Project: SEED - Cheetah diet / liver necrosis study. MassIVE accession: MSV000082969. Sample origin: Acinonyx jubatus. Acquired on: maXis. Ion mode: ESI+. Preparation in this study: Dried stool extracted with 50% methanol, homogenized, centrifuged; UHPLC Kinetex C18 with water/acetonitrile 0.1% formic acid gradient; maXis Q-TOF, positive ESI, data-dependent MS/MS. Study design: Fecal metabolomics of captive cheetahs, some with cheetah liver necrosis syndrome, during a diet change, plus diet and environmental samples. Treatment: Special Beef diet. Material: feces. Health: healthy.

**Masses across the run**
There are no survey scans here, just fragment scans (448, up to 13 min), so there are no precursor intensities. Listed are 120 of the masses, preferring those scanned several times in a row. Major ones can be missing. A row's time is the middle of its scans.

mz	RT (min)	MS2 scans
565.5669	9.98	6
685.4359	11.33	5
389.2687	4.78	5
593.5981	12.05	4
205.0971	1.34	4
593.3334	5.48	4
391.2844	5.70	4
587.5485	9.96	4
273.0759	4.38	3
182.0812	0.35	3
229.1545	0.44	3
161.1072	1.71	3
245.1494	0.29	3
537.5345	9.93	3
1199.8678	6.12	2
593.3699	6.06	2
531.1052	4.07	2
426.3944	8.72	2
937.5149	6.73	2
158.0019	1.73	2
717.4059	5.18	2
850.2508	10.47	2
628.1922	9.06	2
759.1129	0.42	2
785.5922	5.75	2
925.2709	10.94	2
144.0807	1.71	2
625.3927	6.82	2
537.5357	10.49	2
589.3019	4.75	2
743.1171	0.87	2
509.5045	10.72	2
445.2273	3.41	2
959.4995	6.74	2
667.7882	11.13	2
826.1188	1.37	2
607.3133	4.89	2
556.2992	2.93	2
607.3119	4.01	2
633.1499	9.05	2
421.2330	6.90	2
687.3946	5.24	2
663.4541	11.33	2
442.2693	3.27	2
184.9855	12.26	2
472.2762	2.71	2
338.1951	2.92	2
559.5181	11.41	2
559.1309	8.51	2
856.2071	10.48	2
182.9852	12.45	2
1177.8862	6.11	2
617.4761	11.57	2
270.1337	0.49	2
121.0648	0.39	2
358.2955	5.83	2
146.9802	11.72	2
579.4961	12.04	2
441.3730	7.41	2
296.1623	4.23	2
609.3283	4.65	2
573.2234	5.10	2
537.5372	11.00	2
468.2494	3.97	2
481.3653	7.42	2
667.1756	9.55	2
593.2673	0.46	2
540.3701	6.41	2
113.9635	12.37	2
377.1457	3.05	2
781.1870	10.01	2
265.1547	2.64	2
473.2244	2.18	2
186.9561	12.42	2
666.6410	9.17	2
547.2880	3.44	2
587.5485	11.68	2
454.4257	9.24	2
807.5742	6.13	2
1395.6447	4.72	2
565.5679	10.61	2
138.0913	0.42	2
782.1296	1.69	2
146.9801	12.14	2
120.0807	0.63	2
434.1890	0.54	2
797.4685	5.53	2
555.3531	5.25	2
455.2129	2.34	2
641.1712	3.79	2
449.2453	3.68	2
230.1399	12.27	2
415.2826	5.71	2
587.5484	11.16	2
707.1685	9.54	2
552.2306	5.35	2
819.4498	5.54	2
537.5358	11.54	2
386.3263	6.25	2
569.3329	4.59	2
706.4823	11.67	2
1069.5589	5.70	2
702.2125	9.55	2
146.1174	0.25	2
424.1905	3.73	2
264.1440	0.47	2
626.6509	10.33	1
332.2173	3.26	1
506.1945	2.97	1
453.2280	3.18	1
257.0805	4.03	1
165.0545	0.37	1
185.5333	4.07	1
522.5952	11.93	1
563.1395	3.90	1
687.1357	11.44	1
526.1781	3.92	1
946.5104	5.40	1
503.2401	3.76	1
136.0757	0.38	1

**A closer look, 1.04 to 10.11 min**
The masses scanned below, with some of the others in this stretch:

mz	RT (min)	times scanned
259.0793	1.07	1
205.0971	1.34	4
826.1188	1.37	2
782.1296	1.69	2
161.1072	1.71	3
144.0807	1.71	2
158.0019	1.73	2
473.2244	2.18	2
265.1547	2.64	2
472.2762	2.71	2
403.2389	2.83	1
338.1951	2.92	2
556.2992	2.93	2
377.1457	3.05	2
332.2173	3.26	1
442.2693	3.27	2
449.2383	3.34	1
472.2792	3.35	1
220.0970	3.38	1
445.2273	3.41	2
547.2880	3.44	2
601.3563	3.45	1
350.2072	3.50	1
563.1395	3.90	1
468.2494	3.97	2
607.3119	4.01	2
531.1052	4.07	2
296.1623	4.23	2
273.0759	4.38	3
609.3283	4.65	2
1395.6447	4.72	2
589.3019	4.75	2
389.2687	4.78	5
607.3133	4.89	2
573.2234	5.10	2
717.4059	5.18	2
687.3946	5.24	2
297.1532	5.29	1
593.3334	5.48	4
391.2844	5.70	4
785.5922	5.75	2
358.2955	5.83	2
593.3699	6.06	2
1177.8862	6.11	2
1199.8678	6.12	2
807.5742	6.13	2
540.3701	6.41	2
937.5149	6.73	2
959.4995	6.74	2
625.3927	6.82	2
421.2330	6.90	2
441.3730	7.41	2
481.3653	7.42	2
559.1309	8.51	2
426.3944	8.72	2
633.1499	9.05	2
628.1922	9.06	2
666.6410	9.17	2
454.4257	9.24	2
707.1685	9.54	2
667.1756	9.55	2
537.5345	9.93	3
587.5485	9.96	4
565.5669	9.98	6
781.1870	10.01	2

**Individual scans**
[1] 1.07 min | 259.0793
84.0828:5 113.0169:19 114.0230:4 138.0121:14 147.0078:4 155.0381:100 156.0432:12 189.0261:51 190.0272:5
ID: [M+H]+ of C8H14N6S2, probably N=C(N)CCSCc1csc(N=C(N)N)n1. Estimated probability 0.76. Class: Azoles.
Structure candidates for C8H14N6S2 [M+H]+, most likely first: N=C(N)CCSCc1csc(N=C(N)N)n1, p=0.76 | other, p=0.24
Peak assignments: m/z 113.0169 C4H5N2S+ | m/z 138.0121 C5H4N3S+ | m/z 155.0381 C5H7N4S+ from *Cc1csc(N=C(N)N)n1 | m/z 189.0261 C5H9N4S2+ from *SCc1csc(N=C(N)N)n1

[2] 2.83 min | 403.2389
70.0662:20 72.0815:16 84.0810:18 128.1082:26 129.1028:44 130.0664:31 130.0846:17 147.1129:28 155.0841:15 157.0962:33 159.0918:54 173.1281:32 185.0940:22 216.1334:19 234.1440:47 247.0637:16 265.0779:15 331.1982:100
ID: Small ions: 159.0918 C10H11N2+, 147.1129 C6H15N2O2+, 129.1028 C6H13N2O+, 84.0810 C5H10N+.

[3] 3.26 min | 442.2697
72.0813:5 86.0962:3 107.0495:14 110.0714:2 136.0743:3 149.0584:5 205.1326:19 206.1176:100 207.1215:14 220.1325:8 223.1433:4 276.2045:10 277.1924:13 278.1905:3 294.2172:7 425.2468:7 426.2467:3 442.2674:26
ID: C25H36N3O4+; most likely C25H35N3O4 as [M+H]+. No structure assigned. Estimated probability 0.86. Class: Phenols.
Structure candidates for C25H35N3O4 [M+H]+, most likely first: NCCCCN(CCCNC(=O)CCc1ccc(O)cc1)C(=O)CCc1ccc(O)cc1 (in silico), p=0.11 | O=C(CCc1ccc(O)cc1)NCCCCNCCCNC(=O)CCc1ccc(O)cc1 (in silico), p=0.05 | other, p=0.84
Peak assignments: m/z 72.0813 C4H10N+ | m/z 107.0495 C7H7O+ | m/z 206.1176 C12H16NO2+ | m/z 220.1325 C13H18NO2+ | m/z 223.1433 C12H19N2O2+ | m/z 294.2172 C16H28N3O2+ | m/z 442.2674 C25H36N3O4+ (precursor)

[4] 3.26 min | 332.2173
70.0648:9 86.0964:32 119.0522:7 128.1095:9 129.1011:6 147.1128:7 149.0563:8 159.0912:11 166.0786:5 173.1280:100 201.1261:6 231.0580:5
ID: C15H30N3O5+; most likely C15H29N3O5 as [M+H]+. No structure assigned. Estimated probability 0.95. Class: Carboxylic acids and derivatives.
Structure candidates for C15H29N3O5 [M+H]+, most likely first: Ser-Ile-Ile, CCC(C)C(NC(=O)C(NC(=O)C(N)CO)C(C)CC)C(=O)O, p=0.16 | Ser-Ile-Leu, CCC(C)C(NC(=O)C(N)CO)C(=O)NC(CC(C)C)C(=O)O, p=0.10 | Ser-Leu-Leu, CC(C)CC(NC(=O)C(CC(C)C)NC(=O)C(N)CO)C(=O)O, p=0.04 | Ser-Leu-Ile, CCC(C)C(NC(=O)C(CC(C)C)NC(=O)C(N)CO)C(=O)O, p=0.04 | other, p=0.66
Peak assignments: m/z 70.0648 C4H8N+ | m/z 86.0964 C5H12N+ | m/z 147.1128 C6H15N2O2+ | m/z 149.0563 C4H9N2O4+ | m/z 159.0912 C10H11N2+ | m/z 173.1280 C8H17N2O2+

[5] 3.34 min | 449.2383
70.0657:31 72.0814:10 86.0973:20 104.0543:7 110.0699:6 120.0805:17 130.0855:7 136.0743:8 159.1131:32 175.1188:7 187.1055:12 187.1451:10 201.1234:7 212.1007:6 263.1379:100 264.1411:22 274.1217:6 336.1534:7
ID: C22H33N4O6+; most likely C22H32N4O6 as [M+H]+. No structure assigned.

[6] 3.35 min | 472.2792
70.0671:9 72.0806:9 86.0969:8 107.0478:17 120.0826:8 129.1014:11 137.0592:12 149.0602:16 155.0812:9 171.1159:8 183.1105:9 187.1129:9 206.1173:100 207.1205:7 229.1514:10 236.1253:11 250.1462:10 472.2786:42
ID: C26H38N3O5+; most likely C26H37N3O5 as [M+H]+. No structure assigned. Estimated probability 0.77. Class: Phenols. This scan alone may not settle the call.
Structure candidates for C26H37N3O5 [M+H]+, most likely first: COc1cc(CCC(=O)NCCCCNCCCNC(=O)CCc2ccc(O)cc2)ccc1O (in silico), p=0.15 | other, p=0.85
Peak assignments: m/z 72.0806 C4H10N+ | m/z 86.0969 C5H12N+ | m/z 107.0478 C5H5N3+• | m/z 129.1014 C6H13N2O+ | m/z 137.0592 C8H9O2+ | m/z 149.0602 C9H9O2+ | m/z 155.0812 C7H11N2O2+ | m/z 171.1159 C13H15+ | m/z 206.1173 C12H16NO2+ | m/z 472.2786 C26H38N3O5+ (precursor)

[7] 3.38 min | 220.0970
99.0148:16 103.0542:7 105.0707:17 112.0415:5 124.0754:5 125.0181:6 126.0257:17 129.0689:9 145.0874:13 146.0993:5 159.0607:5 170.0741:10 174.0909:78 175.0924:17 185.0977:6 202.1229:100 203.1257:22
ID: Ion formula C12H14NO3+; adduct and structure open. Much of the strong signal is not assigned to this ion.

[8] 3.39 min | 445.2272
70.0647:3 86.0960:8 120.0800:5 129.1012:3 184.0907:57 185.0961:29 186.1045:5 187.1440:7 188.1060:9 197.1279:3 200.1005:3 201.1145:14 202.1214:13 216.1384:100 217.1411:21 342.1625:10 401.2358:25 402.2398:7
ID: Formula candidates: C23H33N4O3S+, score 0.08. Small ions: 86.0960 C5H12N+.

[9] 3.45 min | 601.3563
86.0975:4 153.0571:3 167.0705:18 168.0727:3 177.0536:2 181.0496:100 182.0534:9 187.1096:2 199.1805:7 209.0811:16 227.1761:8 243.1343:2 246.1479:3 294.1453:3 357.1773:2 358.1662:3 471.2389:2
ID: Best ion formula, uncertain: C27H49N6O9+. This scan alone may not settle the call. Estimated probability 0.81.
Peak assignments: m/z 167.0705 C9H11O3+ | m/z 181.0496 C9H9O4+ | m/z 199.1805 C11H23N2O+ | m/z 209.0811 C11H13O4+ | m/z 227.1761 C12H23N2O2+

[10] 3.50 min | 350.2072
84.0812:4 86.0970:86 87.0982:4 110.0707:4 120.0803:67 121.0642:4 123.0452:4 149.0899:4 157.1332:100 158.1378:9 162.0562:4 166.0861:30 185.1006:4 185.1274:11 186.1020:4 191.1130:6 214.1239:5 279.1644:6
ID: [M+H]+ of C18H27N3O4; probably Ile-Ala-Phe, CCC(C)C(N)C(=O)NC(C)C(=O)NC(Cc1ccccc1)C(=O)O or a near isomer. Estimated probability 0.71. Class: Polypeptides.
Peak assignments: m/z 84.0812 C5H10N+ | m/z 86.0970 C5H12N+ | m/z 110.0707 C5H8N3+ | m/z 120.0803 C8H10N+ | m/z 121.0642 C8H9O+ | m/z 157.1332 C8H17N2O+ | m/z 166.0861 C9H12NO2+

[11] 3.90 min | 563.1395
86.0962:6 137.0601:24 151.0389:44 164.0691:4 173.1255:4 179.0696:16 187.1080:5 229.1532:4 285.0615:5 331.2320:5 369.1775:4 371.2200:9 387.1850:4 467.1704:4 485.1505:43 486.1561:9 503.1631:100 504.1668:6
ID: Small ions: 137.0601 C8H9O2+, 86.0962 C5H12N+.

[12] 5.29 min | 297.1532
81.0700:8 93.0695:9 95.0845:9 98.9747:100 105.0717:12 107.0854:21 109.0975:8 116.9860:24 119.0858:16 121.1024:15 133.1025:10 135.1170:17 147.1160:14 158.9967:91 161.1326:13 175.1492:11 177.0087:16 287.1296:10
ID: Small ions: 161.1326 C12H17+, 135.1170 C10H15+, 119.0858 C9H11+, 107.0854 C8H11+, 93.0695 C7H9+, 81.0700 C6H9+.

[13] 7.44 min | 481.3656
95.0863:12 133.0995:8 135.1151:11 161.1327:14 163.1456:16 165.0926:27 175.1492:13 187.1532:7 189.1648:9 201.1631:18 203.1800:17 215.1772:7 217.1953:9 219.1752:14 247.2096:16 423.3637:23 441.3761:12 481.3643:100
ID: C30H50NaO3+; most likely C30H50O3 as [M+Na]+. No structure assigned. This scan alone may not settle the call. Estimated probability 0.78.
Peak assignments: m/z 95.0863 C7H11+ | m/z 161.1327 C12H17+ | m/z 189.1648 C14H21+ | m/z 201.1631 C15H21+ | m/z 203.1800 C15H23+ | m/z 217.1953 C16H25+ | m/z 219.1752 C15H23O+ | m/z 423.3637 C30H47O+ | m/z 481.3643 C30H50NaO3+ (precursor)

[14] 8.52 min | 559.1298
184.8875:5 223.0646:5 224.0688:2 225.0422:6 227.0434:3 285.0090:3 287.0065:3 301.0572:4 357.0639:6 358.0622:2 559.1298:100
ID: Reads as siloxane background ion. This scan alone may not settle the call. Estimated probability 0.93.

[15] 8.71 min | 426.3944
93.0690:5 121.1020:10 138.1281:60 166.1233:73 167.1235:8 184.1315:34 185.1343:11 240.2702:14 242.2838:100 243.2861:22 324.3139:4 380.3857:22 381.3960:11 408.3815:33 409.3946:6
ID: Formula candidates: C26H52NO3+, score 0.93. The first would be C26H51NO3 as [M+H]+. If C26H52NO3+: fragment formulas: 242.2838 C16H36N+, 166.1233 C10H16NO+, 138.1281 C9H16N+, 121.1020 C9H13+, 93.0690 C7H9+.

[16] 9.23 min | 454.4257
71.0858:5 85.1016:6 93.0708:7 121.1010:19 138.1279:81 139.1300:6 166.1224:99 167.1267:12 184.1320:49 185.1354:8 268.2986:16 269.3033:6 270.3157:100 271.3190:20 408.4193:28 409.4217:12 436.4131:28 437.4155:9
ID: [M+H]+ of C28H55NO3; a weak lead is 10-(octadecylamino)-10-oxodecanoic acid, CCCCCCCCCCCCCCCCCCNC(=O)CCCCCCCCC(=O)O or something close to it. Estimated probability 0.69. Class: Fatty Acyls.
Peak assignments: m/z 71.0858 C5H11+ | m/z 85.1016 C6H13+ | m/z 93.0708 C7H9+ | m/z 121.1010 C9H13+ | m/z 138.1279 C9H16N+ | m/z 166.1224 C10H16NO+ | m/z 270.3157 C18H40N+ | m/z 408.4193 C27H54NO+ loss of CH2O2

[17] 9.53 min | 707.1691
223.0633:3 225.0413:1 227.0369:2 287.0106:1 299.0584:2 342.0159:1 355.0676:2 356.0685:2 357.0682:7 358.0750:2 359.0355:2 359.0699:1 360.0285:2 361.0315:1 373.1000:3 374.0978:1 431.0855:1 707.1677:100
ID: Reads as siloxane background ion. This scan alone may not settle the call. Estimated probability 0.93.

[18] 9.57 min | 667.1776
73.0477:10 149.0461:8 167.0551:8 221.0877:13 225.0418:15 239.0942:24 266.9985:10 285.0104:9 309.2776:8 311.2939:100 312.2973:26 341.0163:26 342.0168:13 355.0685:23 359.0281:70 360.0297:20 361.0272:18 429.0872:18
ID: Reads as siloxane background ion. Estimated probability 0.95.

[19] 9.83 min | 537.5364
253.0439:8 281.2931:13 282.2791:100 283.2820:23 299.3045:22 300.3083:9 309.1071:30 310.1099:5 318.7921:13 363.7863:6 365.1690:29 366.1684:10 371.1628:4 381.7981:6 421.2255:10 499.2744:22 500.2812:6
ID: [M+H]+ of C34H68N2O2; probably N-[2-(hexadecanoylamino)ethyl]hexadecanamide, CCCCCCCCCCCCCCCC(=O)NCCNC(=O)CCCCCCCCCCCCCCC or a near isomer.

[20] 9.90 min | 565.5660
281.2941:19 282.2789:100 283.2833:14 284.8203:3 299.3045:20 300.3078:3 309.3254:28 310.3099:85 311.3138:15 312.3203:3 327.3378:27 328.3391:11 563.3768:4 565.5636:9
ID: [M+H]+ of C36H72N2O2; probably N-[2-(hexadecanoylamino)ethyl]octadecanamide, CCCCCCCCCCCCCCCCCC(=O)NCCNC(=O)CCCCCCCCCCCCCCC or a near isomer. Estimated probability 0.73. Class: Fatty Acyls.
Peak assignments: m/z 282.2789 C18H36NO+ | m/z 309.3254 C20H41N2+ | m/z 310.3099 C20H40NO+ | m/z 327.3378 C20H43N2O+ | m/z 565.5636 C36H73N2O2+ (precursor)

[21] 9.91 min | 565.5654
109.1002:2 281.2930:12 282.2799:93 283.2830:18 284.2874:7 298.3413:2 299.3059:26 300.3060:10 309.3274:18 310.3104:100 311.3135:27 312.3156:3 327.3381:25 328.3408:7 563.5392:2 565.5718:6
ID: [M+H]+ of C36H72N2O2; probably N-[2-(hexadecanoylamino)ethyl]octadecanamide, CCCCCCCCCCCCCCCCCC(=O)NCCNC(=O)CCCCCCCCCCCCCCC or a near isomer. Estimated probability 0.73. Class: Fatty Acyls.
Peak assignments: m/z 282.2799 C18H36NO+ | m/z 299.3059 C18H39N2O+ | m/z 309.3274 C20H41N2+ | m/z 310.3104 C20H40NO+ | m/z 327.3381 C20H43N2O+ | m/z 565.5718 C36H73N2O2+ (precursor)

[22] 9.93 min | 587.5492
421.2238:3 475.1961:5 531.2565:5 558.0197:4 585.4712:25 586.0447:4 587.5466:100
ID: Comes out with scan 20, and together they fit one molecule, C36H72N2O2, as [M+H]+ there and [M+Na]+ here. So this ion is probably C36H72N2NaO2+.

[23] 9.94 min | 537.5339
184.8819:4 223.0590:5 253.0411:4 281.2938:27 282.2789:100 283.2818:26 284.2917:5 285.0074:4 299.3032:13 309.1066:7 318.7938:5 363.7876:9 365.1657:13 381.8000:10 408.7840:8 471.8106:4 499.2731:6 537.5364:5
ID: [M+H]+ of C34H68N2O2; a weak lead is N-[2-(hexadecanoylamino)ethyl]hexadecanamide, CCCCCCCCCCCCCCCC(=O)NCCNC(=O)CCCCCCCCCCCCCCC or something close to it. Estimated probability 0.63. Class: Fatty Acyls.
Peak assignments: m/z 282.2789 C18H36NO+ | m/z 537.5364 C34H69N2O2+ (precursor)

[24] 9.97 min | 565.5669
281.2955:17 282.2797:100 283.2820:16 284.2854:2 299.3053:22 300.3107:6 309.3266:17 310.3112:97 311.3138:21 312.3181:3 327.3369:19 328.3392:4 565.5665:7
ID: [M+H]+ of C36H72N2O2; probably N-[2-(hexadecanoylamino)ethyl]octadecanamide, CCCCCCCCCCCCCCCCCC(=O)NCCNC(=O)CCCCCCCCCCCCCCC or a near isomer. Estimated probability 0.73. Class: Fatty Acyls.
Peak assignments: m/z 281.2955 C18H37N2+ | m/z 282.2797 C18H36NO+ | m/z 299.3053 C18H39N2O+ | m/z 309.3266 C20H41N2+ | m/z 310.3112 C20H40NO+ | m/z 327.3369 C20H43N2O+ | m/z 565.5665 C36H73N2O2+ (precursor)

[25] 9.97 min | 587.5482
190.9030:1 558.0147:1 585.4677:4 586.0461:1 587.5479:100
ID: Appears at about the same time as scan 20, and together they fit one molecule, C36H72N2O2, as [M+H]+ there and [M+Na]+ here. So this ion is probably C36H72N2NaO2+.

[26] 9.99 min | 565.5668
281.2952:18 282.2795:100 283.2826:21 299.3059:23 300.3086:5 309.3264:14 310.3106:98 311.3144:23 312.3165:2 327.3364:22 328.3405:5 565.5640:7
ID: [M+H]+ of C36H72N2O2; probably N-[2-(hexadecanoylamino)ethyl]octadecanamide, CCCCCCCCCCCCCCCCCC(=O)NCCNC(=O)CCCCCCCCCCCCCCC or a near isomer. Estimated probability 0.73. Class: Fatty Acyls.
Peak assignments: m/z 281.2952 C18H37N2+ | m/z 282.2795 C18H36NO+ | m/z 299.3059 C18H39N2O+ | m/z 309.3264 C20H41N2+ | m/z 310.3106 C20H40NO+ | m/z 327.3364 C20H43N2O+ | m/z 565.5640 C36H73N2O2+ (precursor)

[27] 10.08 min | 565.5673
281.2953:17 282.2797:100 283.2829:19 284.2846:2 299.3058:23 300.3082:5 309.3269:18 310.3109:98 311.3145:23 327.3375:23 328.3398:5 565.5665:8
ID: [M+H]+ of C36H72N2O2; probably N-[2-(hexadecanoylamino)ethyl]octadecanamide, CCCCCCCCCCCCCCCCCC(=O)NCCNC(=O)CCCCCCCCCCCCCCC or a near isomer. Estimated probability 0.73. Class: Fatty Acyls.
Peak assignments: m/z 281.2953 C18H37N2+ | m/z 282.2797 C18H36NO+ | m/z 299.3058 C18H39N2O+ | m/z 309.3269 C20H41N2+ | m/z 310.3109 C20H40NO+ | m/z 327.3375 C20H43N2O+ | m/z 565.5665 C36H73N2O2+ (precursor)

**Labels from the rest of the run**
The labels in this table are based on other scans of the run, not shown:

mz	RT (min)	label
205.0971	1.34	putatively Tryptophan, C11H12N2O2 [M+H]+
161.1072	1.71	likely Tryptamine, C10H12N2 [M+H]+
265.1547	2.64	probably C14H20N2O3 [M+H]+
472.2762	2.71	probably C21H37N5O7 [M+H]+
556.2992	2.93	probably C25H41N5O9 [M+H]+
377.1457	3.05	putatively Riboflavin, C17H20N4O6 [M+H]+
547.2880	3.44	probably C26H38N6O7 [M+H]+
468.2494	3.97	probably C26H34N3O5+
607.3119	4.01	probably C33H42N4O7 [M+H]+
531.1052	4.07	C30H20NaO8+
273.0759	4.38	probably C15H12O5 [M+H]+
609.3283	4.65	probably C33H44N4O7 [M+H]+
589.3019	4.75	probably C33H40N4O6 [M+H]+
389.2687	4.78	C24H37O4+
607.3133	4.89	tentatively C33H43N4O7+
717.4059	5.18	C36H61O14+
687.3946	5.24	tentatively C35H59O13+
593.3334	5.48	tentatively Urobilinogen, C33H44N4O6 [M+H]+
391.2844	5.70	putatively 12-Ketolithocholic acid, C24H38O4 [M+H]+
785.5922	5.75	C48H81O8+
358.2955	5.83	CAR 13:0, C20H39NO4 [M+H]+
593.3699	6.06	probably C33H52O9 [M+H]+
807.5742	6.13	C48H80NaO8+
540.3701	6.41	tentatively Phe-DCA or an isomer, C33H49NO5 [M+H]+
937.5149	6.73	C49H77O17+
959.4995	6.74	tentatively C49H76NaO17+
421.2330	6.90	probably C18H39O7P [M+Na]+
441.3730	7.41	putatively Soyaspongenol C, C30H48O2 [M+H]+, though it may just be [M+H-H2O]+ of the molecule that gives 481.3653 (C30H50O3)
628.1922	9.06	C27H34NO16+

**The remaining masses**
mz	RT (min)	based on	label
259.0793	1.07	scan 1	likely N=C(N)CCSCc1csc(N=C(N)N)n1, C8H14N6S2 [M+H]+
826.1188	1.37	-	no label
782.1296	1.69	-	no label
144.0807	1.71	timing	probably [M+H-NH3]+ of the molecule that gives 161.1072 (likely Tryptamine)
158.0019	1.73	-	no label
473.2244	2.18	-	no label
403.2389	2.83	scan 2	no label
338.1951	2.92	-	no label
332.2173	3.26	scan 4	probably C15H29N3O5 [M+H]+
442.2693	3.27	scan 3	probably C25H35N3O4 [M+H]+
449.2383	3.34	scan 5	probably C22H32N4O6 [M+H]+
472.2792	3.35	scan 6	probably C26H37N3O5 [M+H]+
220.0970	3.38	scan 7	probably C12H14NO3+ (the spectrum may be mixed)
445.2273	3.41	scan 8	no label
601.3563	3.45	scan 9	tentatively C27H49N6O9+
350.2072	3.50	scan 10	likely Ile-Ala-Phe or an isomer, C18H27N3O4 [M+H]+
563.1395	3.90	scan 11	no label
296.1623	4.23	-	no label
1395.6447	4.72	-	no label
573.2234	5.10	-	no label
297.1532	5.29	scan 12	no label
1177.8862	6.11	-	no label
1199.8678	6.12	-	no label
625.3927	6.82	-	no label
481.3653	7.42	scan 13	probably C30H50O3 [M+Na]+
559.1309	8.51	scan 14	probably a siloxane background ion
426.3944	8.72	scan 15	no label
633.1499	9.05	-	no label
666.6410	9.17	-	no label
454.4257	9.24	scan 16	tentatively 10-(octadecylamino)-10-oxodecanoic acid or an isomer, C28H55NO3 [M+H]+, usually a lab contaminant
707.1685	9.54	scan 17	probably a siloxane background ion
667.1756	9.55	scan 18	probably a siloxane background ion
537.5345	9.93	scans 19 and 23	likely N-[2-(hexadecanoylamino)ethyl]hexadecanamide or an isomer, C34H68N2O2 [M+H]+, usually a lab contaminant
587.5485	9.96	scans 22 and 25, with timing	probably [M+Na]+ of the molecule that gives 565.5669 (likely N-[2-(hexadecanoylamino)ethyl]octadecanamide or an isomer), usually a lab contaminant
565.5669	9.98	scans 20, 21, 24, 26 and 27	likely N-[2-(hexadecanoylamino)ethyl]octadecanamide or an isomer, C36H72N2O2 [M+H]+, usually a lab contaminant
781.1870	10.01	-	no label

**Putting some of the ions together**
- At 1.71 min, 2 masses probably come from one molecule, likely Tryptamine (C10H12N2): 161.1072 [M+H]+ and 144.0807 [M+H-NH3]+.
- At 9.98 min, 2 masses probably come from one molecule, likely N-[2-(hexadecanoylamino)ethyl]octadecanamide or an isomer (C36H72N2O2), usually a lab contaminant: 565.5669 [M+H]+ and 587.5485 [M+Na]+.